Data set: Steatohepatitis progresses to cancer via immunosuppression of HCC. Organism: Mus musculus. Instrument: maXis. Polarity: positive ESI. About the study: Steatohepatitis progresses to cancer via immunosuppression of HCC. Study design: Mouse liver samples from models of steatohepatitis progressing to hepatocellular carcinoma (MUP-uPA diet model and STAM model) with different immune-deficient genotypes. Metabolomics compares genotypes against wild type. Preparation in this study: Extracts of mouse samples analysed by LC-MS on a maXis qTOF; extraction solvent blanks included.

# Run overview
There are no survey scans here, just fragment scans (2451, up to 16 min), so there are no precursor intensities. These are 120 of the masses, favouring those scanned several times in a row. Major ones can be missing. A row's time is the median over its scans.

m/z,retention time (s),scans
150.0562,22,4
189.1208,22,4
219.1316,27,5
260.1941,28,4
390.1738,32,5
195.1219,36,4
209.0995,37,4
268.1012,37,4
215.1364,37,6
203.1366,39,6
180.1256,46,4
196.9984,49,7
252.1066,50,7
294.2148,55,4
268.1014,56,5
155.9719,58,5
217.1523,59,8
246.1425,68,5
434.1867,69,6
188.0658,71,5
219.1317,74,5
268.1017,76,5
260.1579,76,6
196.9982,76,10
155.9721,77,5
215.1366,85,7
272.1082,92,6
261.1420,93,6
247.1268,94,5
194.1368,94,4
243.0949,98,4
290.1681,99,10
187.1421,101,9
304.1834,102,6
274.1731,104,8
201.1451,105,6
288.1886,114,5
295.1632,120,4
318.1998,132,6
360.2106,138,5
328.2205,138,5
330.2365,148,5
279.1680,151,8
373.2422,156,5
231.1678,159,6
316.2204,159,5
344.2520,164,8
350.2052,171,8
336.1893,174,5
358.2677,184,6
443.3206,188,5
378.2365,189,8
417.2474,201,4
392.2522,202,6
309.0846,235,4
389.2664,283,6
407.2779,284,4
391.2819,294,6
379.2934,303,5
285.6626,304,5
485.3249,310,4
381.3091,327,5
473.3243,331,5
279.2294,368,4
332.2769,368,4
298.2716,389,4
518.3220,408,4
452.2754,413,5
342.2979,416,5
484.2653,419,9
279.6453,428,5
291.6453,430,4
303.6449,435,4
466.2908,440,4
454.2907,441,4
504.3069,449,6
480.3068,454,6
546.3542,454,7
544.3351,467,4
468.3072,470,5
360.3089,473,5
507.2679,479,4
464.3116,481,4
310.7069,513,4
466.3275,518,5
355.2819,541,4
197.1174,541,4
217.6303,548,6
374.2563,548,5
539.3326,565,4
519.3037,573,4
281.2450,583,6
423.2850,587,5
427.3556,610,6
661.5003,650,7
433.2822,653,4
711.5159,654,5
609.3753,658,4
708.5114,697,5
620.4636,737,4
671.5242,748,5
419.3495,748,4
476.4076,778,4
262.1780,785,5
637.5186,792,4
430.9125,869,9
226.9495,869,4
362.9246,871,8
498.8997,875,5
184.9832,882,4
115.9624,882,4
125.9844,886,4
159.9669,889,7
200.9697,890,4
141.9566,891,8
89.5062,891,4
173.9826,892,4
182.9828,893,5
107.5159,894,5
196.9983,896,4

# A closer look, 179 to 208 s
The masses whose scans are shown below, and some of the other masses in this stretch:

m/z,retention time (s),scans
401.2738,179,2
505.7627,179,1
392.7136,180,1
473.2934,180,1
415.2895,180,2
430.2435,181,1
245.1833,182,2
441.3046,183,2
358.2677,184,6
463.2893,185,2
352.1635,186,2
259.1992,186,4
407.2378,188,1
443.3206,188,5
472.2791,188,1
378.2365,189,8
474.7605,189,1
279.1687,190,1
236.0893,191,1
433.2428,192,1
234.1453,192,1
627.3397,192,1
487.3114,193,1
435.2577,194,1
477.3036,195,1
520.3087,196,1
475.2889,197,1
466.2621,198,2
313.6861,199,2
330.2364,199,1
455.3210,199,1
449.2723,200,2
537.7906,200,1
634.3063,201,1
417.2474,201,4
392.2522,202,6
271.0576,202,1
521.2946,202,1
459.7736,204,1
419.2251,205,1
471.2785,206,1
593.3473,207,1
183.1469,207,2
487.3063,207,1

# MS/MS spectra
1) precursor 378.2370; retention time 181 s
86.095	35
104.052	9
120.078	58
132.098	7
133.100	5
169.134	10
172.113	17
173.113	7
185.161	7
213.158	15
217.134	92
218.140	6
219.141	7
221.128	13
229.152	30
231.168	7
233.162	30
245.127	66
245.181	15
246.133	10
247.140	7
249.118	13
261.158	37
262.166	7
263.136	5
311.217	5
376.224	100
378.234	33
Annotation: Tentative composition C20H32N3O4+.
Peak formulas, by exact mass: 86.095 C5H12N+ | 133.100 C10H13+ | 169.134 C9H17N2O+ | 172.113 C12H14N+ | 213.158 C11H21N2O2+ | 217.134 C13H17N2O+ | 221.128 C12H17N2O2+ | 231.168 C11H23N2O3+ | 245.127 C14H17N2O2+ | 261.158 C15H21N2O2+ | 263.136 C14H19N2O3+

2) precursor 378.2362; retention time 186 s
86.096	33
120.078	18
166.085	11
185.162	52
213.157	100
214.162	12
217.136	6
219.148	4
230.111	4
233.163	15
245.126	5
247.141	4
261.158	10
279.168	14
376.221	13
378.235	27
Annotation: Ion formula C20H32N3O4+; adduct and structure open. Much of the strong signal is not assigned to this ion.

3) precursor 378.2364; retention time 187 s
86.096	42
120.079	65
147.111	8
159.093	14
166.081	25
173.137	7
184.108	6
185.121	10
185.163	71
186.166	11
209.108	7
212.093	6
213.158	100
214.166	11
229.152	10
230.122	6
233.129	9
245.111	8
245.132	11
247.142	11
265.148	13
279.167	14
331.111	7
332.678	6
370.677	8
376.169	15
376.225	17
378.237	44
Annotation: C20H32N3O4+; most likely C20H31N3O4 as [M+H]+. No structure assigned. Class: Polypeptides.
Candidates for C20H31N3O4 [M+H]+, with the chance of each: Leu-Val-Phe, CC(C)CC(N)C(=O)NC(C(=O)NC(Cc1ccccc1)C(=O)O)C(C)C, p=15% | Ile-Val-Phe, CCC(C)C(N)C(=O)NC(C(=O)NC(Cc1ccccc1)C(=O)O)C(C)C, p=8% | Val-Ile-Phe, CCC(C)C(NC(=O)C(N)C(C)C)C(=O)NC(Cc1ccccc1)C(=O)O, p=5% | Val-Leu-Phe, CC(C)CC(NC(=O)C(N)C(C)C)C(=O)NC(Cc1ccccc1)C(=O)O, p=4% | none of these, p=68%
Peak formulas, by exact mass: 86.096 C5H12N+ | 120.079 C8H10N+ | 147.111 C6H15N2O2+ | 159.093 C10H11N2+ | 166.081 C4H12N3O4+ | 184.108 C8H14N3O2+ | 212.093 C10H14NO4+ | 213.158 C11H21N2O2+ | 233.129 C13H17N2O2+ | 245.132 C19H17+ | 247.142 C14H19N2O2+ | 279.167 C15H23N2O3+ | 378.237 precursor

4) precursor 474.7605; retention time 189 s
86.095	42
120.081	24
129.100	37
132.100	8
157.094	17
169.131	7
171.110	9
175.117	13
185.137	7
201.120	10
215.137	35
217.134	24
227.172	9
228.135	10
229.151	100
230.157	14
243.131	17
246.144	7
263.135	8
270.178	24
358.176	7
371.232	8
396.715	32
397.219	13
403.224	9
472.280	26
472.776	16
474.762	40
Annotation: Mass differences fit C6H6 to 396.715. Small ions: 120.081 C8H10N+. No confident formula. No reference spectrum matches.

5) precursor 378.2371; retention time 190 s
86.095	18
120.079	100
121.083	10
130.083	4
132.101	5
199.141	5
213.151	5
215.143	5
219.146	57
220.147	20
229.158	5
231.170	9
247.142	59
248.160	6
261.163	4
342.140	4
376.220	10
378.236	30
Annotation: [M+H]+ of C20H31N3O4; a weak lead is Phe-Leu-Val, CC(C)CC(NC(=O)C(N)Cc1ccccc1)C(=O)NC(C(=O)O)C(C)C or something close to it.
Peak formulas, by exact mass: 132.101 C6H14NO2+ | 215.143 C15H19O+ | 229.158 C16H21O+ | 231.170 C11H23N2O3+ | 247.142 C14H19N2O2+ | 248.160 C10H22N3O4+ | 378.236 precursor

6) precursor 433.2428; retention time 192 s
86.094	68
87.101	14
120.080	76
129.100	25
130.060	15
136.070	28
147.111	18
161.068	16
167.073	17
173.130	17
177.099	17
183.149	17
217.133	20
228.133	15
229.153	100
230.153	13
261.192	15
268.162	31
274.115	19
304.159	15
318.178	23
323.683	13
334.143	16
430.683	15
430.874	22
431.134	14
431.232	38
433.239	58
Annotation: C22H33N4O5+; most likely C22H32N4O5 as [M+H]+. No structure assigned. A better scan would help confirm this.
Peak formulas, by exact mass: 120.080 C8H10N+ | 130.060 C4H8N3O2+ | 136.070 C3H10N3O3+ | 173.130 C8H17N2O2+ | 177.099 C5H13N4O3+ | 183.149 C10H19N2O+ | 217.133 C13H17N2O+ | 228.133 C10H18N3O3+ | 229.153 C11H21N2O3+ | 230.153 C15H20NO+ | 261.192 C11H25N4O3+ | 318.178 C17H24N3O3+ | 433.239 precursor

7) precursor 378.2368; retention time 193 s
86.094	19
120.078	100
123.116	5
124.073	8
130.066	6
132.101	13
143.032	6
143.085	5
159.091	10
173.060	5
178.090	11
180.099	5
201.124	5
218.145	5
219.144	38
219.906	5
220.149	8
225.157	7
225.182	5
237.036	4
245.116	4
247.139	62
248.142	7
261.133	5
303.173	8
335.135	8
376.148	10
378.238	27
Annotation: C20H32N3O4+; most likely C20H31N3O4 as [M+H]+. No structure assigned.
Candidates for C20H31N3O4 [M+H]+, with the chance of each: Phe-Val-Leu, CC(C)CC(NC(=O)C(NC(=O)C(N)Cc1ccccc1)C(C)C)C(=O)O, p=19% | Phe-Val-Ile, CCC(C)C(NC(=O)C(NC(=O)C(N)Cc1ccccc1)C(C)C)C(=O)O, p=5% | none of these, p=76%
Peak formulas, by exact mass: 123.116 C9H15+ | 130.066 C9H8N+ | 132.101 C6H14NO2+ | 143.085 C11H11+ | 159.091 C10H11N2+ | 173.060 C11H9O2+ | 180.099 C5H14N3O4+ | 201.124 C9H17N2O3+ | 245.116 C15H17O3+ | 378.238 precursor

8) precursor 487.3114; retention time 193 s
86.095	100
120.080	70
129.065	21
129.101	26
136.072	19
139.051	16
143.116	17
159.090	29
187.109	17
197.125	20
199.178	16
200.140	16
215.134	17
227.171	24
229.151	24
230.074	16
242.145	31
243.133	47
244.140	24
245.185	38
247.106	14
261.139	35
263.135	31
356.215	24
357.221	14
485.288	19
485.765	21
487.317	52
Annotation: C23H43N4O7+; most likely C23H42N4O7 as [M+H]+. No structure assigned. A better scan would help confirm this.
Peak formulas, by exact mass: 86.095 C5H12N+ | 120.080 C8H10N+ | 129.065 C5H9N2O2+ | 129.101 C6H13N2O+ | 136.072 C3H10N3O3+ | 139.051 C6H7N2O2+ | 187.109 C8H15N2O3+ | 197.125 C5H17N4O4+ | 200.140 C9H18N3O2+ | 243.133 C11H19N2O4+ | 245.185 C12H25N2O3+ | 261.139 C18H17N2+ | 263.135 C9H19N4O5+ | 356.215 C17H30N3O5+ | 487.317 precursor

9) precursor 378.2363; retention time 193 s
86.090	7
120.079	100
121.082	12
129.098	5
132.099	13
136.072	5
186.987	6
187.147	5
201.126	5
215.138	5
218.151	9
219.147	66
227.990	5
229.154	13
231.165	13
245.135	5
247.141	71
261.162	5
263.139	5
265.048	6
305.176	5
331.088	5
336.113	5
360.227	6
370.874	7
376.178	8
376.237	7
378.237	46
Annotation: C20H32N3O4+; most likely C20H31N3O4 as [M+H]+. No structure assigned.
Candidates for C20H31N3O4 [M+H]+, with the chance of each: Phe-Val-Leu, CC(C)CC(NC(=O)C(NC(=O)C(N)Cc1ccccc1)C(C)C)C(=O)O, p=21% | Phe-Val-Ile, CCC(C)C(NC(=O)C(NC(=O)C(N)Cc1ccccc1)C(C)C)C(=O)O, p=9% | none of these, p=70%
Peak formulas, by exact mass: 120.079 C8H10N+ | 136.072 C3H10N3O3+ | 187.147 C14H19+ | 215.138 C10H19N2O3+ | 229.154 C11H21N2O3+ | 247.141 C14H19N2O2+ | 261.162 C15H21N2O2+ | 263.139 C14H19N2O3+ | 305.176 C18H25O4+ | 360.227 C20H30N3O3+ | 378.237 precursor

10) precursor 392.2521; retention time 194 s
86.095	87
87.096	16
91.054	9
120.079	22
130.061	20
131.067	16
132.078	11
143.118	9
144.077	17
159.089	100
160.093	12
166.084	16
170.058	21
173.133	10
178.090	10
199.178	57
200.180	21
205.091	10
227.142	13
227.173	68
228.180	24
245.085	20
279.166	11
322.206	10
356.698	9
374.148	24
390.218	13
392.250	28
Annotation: C21H34N3O4+; most likely C21H33N3O4 as [M+H]+. No structure assigned. A better scan would help confirm this.
Candidates for C21H33N3O4 [M+H]+, with the chance of each: Leu-Leu-Phe, CC(C)CC(N)C(=O)NC(CC(C)C)C(=O)NC(Cc1ccccc1)C(=O)O, p=7% | Ile-Phe-Ile, CCC(C)C(N)C(=O)NC(Cc1ccccc1)C(=O)NC(C(=O)O)C(C)CC, p=6% | Ile-Phe-Leu, CCC(C)C(N)C(=O)NC(Cc1ccccc1)C(=O)NC(CC(C)C)C(=O)O, p=5% | Ile-Leu-Phe, CCC(C)C(N)C(=O)NC(CC(C)C)C(=O)NC(Cc1ccccc1)C(=O)O, p=5% | Ile-Ile-Phe, CCC(C)C(N)C(=O)NC(C(=O)NC(Cc1ccccc1)C(=O)O)C(C)CC, p=3% | none of these, p=74%
Peak formulas, by exact mass: 86.095 C5H12N+ | 91.054 C7H7+ | 120.079 C8H10N+ | 130.061 C4H8N3O2+ | 143.118 C7H15N2O+ | 144.077 C5H10N3O2+ | 173.133 C13H17+ | 227.142 C16H19O+ | 227.173 C12H23N2O2+ | 392.250 precursor

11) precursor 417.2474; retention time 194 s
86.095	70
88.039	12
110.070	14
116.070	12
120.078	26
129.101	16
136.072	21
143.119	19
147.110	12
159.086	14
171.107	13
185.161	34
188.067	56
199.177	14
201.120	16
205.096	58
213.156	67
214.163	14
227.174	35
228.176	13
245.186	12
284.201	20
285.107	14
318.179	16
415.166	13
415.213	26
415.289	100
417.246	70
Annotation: C22H33N4O4+; most likely C22H32N4O4 as [M+H]+. No structure assigned. A better scan would help confirm this.
Candidates for C22H32N4O4 [M+H]+, with the chance of each: CC(C)CC(NC(=O)C(NC(=O)C(N)Cc1c[nH]c2ccccc12)C(C)C)C(=O)O, p=11% | CCC(C)C(NC(=O)C(NC(=O)C(N)Cc1c[nH]c2ccccc12)C(C)C)C(=O)O, p=8% | none of these, p=81%
Peak formulas, by exact mass: 86.095 C5H12N+ | 88.039 C3H6NO2+ | 110.070 C5H8N3+ | 116.070 C5H10NO2+ | 120.078 C3H10N3O2+ | 129.101 C6H13N2O+ | 136.072 C3H10N3O3+ | 143.119 C7H15N2O+ | 188.067 C6H10N3O4+ | 205.096 C11H13N2O2+ | 227.174 C12H23N2O2+ | 245.186 C12H25N2O3+ | 284.201 C19H26NO+ | 318.179 C17H24N3O3+ | 417.246 precursor

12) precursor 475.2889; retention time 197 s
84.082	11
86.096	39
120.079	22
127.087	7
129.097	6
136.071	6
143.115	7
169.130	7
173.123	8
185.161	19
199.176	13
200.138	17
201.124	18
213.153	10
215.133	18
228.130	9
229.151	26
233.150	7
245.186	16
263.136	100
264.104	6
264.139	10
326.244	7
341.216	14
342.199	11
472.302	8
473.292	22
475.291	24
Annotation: Tentative composition C25H39N4O5+.
Peak formulas, by exact mass: 84.082 C5H10N+ | 86.096 C5H12N+ | 127.087 C6H11N2O+ | 136.071 C3H10N3O3+ | 200.138 C9H18N3O2+ | 201.124 C9H17N2O3+ | 233.150 C10H21N2O4+ | 245.186 C12H25N2O3+ | 263.136 C9H19N4O5+ | 341.216 C16H29N4O4+ | 475.291 precursor

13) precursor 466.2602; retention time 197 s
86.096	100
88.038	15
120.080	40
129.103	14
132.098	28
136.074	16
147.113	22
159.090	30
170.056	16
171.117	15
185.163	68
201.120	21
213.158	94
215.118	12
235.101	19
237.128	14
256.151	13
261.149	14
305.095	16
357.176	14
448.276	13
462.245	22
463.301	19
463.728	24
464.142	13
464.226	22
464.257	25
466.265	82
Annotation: Small ions: 88.038 C3H6NO2+, 86.096 C5H12N+. No confident formula. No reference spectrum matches.

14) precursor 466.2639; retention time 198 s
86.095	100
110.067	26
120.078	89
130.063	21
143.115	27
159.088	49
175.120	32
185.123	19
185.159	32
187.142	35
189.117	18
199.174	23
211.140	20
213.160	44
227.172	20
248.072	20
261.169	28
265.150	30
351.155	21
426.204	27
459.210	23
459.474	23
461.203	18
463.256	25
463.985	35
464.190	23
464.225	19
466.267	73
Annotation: Small ions: 86.095 C5H12N+. No confident formula. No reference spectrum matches.

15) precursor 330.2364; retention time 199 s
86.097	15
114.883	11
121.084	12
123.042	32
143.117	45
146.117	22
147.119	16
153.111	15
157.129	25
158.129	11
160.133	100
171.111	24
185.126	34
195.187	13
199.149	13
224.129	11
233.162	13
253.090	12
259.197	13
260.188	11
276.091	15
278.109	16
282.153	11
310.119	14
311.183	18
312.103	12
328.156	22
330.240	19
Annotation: Tentative composition C16H32N3O4+. A better scan would help confirm this.

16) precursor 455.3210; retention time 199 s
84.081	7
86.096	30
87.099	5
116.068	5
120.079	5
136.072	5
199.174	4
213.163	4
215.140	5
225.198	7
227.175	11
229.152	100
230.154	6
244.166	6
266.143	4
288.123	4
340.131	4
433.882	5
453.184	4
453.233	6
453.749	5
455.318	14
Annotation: C23H43N4O5+; most likely C23H42N4O5 as [M+H]+. No structure assigned. Class: Polypeptides. A better scan would help confirm this.
Peak formulas, by exact mass: 84.081 C5H10N+ | 86.096 C5H12N+ | 120.079 C8H10N+ | 136.072 C3H10N3O3+ | 213.163 C16H21+ | 215.140 C10H19N2O3+ | 225.198 C13H25N2O+ | 227.175 C12H23N2O2+ | 229.152 C11H21N2O3+ | 244.166 C11H22N3O3+ | 455.318 precursor

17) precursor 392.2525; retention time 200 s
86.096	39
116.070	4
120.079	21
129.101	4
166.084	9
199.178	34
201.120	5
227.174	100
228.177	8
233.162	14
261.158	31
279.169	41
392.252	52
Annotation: C21H34N3O4+; most likely C21H33N3O4 as [M+H]+. No structure assigned. Class: Polypeptides.
Candidates for C21H33N3O4 [M+H]+, with the chance of each: Leu-Leu-Phe, CC(C)CC(N)C(=O)NC(CC(C)C)C(=O)NC(Cc1ccccc1)C(=O)O, p=14% | Ile-Leu-Phe, CCC(C)C(N)C(=O)NC(CC(C)C)C(=O)NC(Cc1ccccc1)C(=O)O, p=5% | Ile-Ile-Phe, CCC(C)C(N)C(=O)NC(C(=O)NC(Cc1ccccc1)C(=O)O)C(C)CC, p=4% | Leu-Ile-Phe, CCC(C)C(NC(=O)C(N)CC(C)C)C(=O)NC(Cc1ccccc1)C(=O)O, p=3% | none of these, p=74%
Peak formulas, by exact mass: 86.096 C5H12N+ | 116.070 C5H10NO2+ | 129.101 C6H13N2O+ | 199.178 C11H23N2O+ | 227.174 C12H23N2O2+ | 261.158 C15H21N2O2+ | 279.169 C15H23N2O3+ | 392.252 precursor

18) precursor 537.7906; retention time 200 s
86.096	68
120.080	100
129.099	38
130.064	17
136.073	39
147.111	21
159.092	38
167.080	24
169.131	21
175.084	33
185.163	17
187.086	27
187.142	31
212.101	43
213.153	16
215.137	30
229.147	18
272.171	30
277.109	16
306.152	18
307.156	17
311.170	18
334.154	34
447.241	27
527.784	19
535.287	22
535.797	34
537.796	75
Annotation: Small ions: 147.111 C6H15N2O2+, 86.096 C5H12N+. No confident formula. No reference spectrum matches.

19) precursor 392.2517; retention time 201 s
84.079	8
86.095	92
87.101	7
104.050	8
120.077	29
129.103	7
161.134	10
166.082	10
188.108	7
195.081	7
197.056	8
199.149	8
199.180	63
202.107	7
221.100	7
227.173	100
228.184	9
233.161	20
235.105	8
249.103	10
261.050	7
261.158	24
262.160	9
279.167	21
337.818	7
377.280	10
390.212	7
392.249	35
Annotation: C21H34N3O4+; most likely C21H33N3O4 as [M+H]+. No structure assigned.
Candidates for C21H33N3O4 [M+H]+, with the chance of each: Leu-Leu-Phe, CC(C)CC(N)C(=O)NC(CC(C)C)C(=O)NC(Cc1ccccc1)C(=O)O, p=14% | Ile-Leu-Phe, CCC(C)C(N)C(=O)NC(CC(C)C)C(=O)NC(Cc1ccccc1)C(=O)O, p=5% | Ile-Ile-Phe, CCC(C)C(N)C(=O)NC(C(=O)NC(Cc1ccccc1)C(=O)O)C(C)CC, p=4% | Leu-Ile-Phe, CCC(C)C(NC(=O)C(N)CC(C)C)C(=O)NC(Cc1ccccc1)C(=O)O, p=3% | none of these, p=74%
Peak formulas, by exact mass: 86.095 C5H12N+ | 104.050 C7H6N+ | 120.077 C3H10N3O2+ | 129.103 C6H13N2O+ | 166.082 C4H12N3O4+ | 188.108 C12H14NO+ | 195.081 C14H11O+ | 197.056 C8H9N2O4+ | 199.149 C15H19+ | 199.180 C11H23N2O+ | 202.107 C9H16NO4+ | 227.173 C12H23N2O2+ | 235.105 C12H15N2O3+ | 261.158 C15H21N2O2+ | 279.167 C15H23N2O3+

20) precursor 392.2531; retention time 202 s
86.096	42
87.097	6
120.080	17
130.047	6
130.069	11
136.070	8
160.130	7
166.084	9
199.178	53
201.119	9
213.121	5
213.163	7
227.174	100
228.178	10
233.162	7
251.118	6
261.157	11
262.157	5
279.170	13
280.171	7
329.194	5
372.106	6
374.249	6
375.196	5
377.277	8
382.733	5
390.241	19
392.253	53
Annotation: C21H34N3O4+; most likely C21H33N3O4 as [M+H]+. No structure assigned.
Candidates for C21H33N3O4 [M+H]+, with the chance of each: Leu-Leu-Phe, CC(C)CC(N)C(=O)NC(CC(C)C)C(=O)NC(Cc1ccccc1)C(=O)O, p=14% | Ile-Leu-Phe, CCC(C)C(N)C(=O)NC(CC(C)C)C(=O)NC(Cc1ccccc1)C(=O)O, p=5% | Ile-Ile-Phe, CCC(C)C(N)C(=O)NC(C(=O)NC(Cc1ccccc1)C(=O)O)C(C)CC, p=4% | Leu-Ile-Phe, CCC(C)C(NC(=O)C(N)CC(C)C)C(=O)NC(Cc1ccccc1)C(=O)O, p=3% | none of these, p=74%
Peak formulas, by exact mass: 86.096 C5H12N+ | 120.080 C8H10N+ | 136.070 C3H10N3O3+ | 213.121 C10H17N2O3+ | 213.163 C16H21+ | 227.174 C12H23N2O2+ | 261.157 C15H21N2O2+ | 279.170 C15H23N2O3+ | 392.253 precursor

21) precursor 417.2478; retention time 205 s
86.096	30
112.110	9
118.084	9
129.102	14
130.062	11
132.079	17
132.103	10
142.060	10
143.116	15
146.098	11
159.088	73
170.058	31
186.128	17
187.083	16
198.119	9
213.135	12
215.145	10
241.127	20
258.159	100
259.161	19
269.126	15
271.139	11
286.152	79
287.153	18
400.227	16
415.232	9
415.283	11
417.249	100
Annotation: C22H33N4O4+; most likely C22H32N4O4 as [M+H]+. No structure assigned.
Candidates for C22H32N4O4 [M+H]+, with the chance of each: CC(C)CC(NC(=O)C(NC(=O)C(N)Cc1c[nH]c2ccccc12)C(C)C)C(=O)O, p=14% | CCC(C)C(NC(=O)C(NC(=O)C(N)Cc1c[nH]c2ccccc12)C(C)C)C(=O)O, p=10% | none of these, p=76%
Peak formulas, by exact mass: 86.096 C5H12N+ | 112.110 C7H14N+ | 129.102 C6H13N2O+ | 130.062 C4H8N3O2+ | 132.079 C9H10N+ | 132.103 C6H14NO2+ | 142.060 C5H8N3O2+ | 146.098 C10H12N+ | 159.088 C5H11N4O2+ | 186.128 C13H16N+ | 187.083 C6H11N4O3+ | 213.135 C9H17N4O2+ | 215.145 C15H19O+ | 241.127 C10H17N4O3+ | 258.159 C15H20N3O+ | 271.139 C11H19N4O4+ | 286.152 C16H20N3O2+ | 400.227 C22H30N3O4+ | 417.249 precursor

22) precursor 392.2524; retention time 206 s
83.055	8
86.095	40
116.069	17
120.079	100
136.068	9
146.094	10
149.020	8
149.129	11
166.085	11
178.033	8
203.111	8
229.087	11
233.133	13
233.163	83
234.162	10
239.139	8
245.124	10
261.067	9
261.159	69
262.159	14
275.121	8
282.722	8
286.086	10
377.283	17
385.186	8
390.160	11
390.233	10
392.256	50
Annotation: C21H34N3O4+; most likely C21H33N3O4 as [M+H]+. No structure assigned. A better scan would help confirm this.
Candidates for C21H33N3O4 [M+H]+, with the chance of each: Phe-Leu-Leu, CC(C)CC(NC(=O)C(CC(C)C)NC(=O)C(N)Cc1ccccc1)C(=O)O, p=16% | Phe-Ile-Leu, CCC(C)C(NC(=O)C(N)Cc1ccccc1)C(=O)NC(CC(C)C)C(=O)O, p=11% | Leu-Phe-Leu, CC(C)CC(N)C(=O)NC(Cc1ccccc1)C(=O)NC(CC(C)C)C(=O)O, p=6% | Phe-Leu-Ile, CCC(C)C(NC(=O)C(CC(C)C)NC(=O)C(N)Cc1ccccc1)C(=O)O, p=5% | Phe-Ile-Ile, CCC(C)C(NC(=O)C(NC(=O)C(N)Cc1ccccc1)C(C)CC)C(=O)O, p=3% | none of these, p=59%
Peak formulas, by exact mass: 86.095 C5H12N+ | 116.069 C5H10NO2+ | 120.079 C8H10N+ | 149.129 C6H17N2O2+ | 166.085 C9H12NO2+ | 233.133 C18H17+ | 233.163 C14H21N2O+ | 239.139 C12H19N2O3+ | 261.159 C15H21N2O2+ | 262.159 C19H20N+ | 392.256 precursor

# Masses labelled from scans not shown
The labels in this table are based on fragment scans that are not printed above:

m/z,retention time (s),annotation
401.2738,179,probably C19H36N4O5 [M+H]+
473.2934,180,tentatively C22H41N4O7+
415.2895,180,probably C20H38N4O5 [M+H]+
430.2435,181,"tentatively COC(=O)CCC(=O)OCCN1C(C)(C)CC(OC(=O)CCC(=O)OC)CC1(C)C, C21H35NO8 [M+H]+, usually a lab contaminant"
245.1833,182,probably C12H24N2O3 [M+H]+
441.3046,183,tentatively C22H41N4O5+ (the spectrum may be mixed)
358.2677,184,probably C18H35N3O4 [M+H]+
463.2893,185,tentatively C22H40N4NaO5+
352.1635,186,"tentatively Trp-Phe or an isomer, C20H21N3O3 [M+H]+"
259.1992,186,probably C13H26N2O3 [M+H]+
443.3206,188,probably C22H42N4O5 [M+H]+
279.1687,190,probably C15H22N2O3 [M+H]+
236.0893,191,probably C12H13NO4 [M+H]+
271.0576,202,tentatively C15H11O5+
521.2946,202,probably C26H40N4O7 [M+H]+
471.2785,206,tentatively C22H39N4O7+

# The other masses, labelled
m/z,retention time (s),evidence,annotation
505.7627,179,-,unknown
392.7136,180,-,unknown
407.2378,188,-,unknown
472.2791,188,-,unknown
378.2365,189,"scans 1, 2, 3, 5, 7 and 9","tentatively Phe-Leu-Val or an isomer, C20H31N3O4 [M+H]+"
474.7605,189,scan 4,unknown
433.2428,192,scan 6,probably C22H32N4O5 [M+H]+
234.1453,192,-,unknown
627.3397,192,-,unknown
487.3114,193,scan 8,probably C23H42N4O7 [M+H]+
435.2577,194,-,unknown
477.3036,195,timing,probably [M+Na]+ of the molecule that gives 455.3210 (C23H42N4O5)
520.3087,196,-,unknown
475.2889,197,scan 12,tentatively C25H39N4O5+
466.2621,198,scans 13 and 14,unknown
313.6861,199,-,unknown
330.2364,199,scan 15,tentatively C16H32N3O4+
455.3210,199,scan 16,probably C23H42N4O5 [M+H]+
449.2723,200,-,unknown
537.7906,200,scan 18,unknown
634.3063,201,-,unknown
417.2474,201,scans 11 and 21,probably C22H32N4O4 [M+H]+
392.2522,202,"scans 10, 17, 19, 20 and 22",probably C21H33N3O4 [M+H]+
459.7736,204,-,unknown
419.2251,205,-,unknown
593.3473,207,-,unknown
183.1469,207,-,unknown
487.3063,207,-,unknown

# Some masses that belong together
- At 199 s, 2 masses probably come from one molecule, C23H42N4O5: 455.3210 [M+H]+ and 477.3036 [M+Na]+.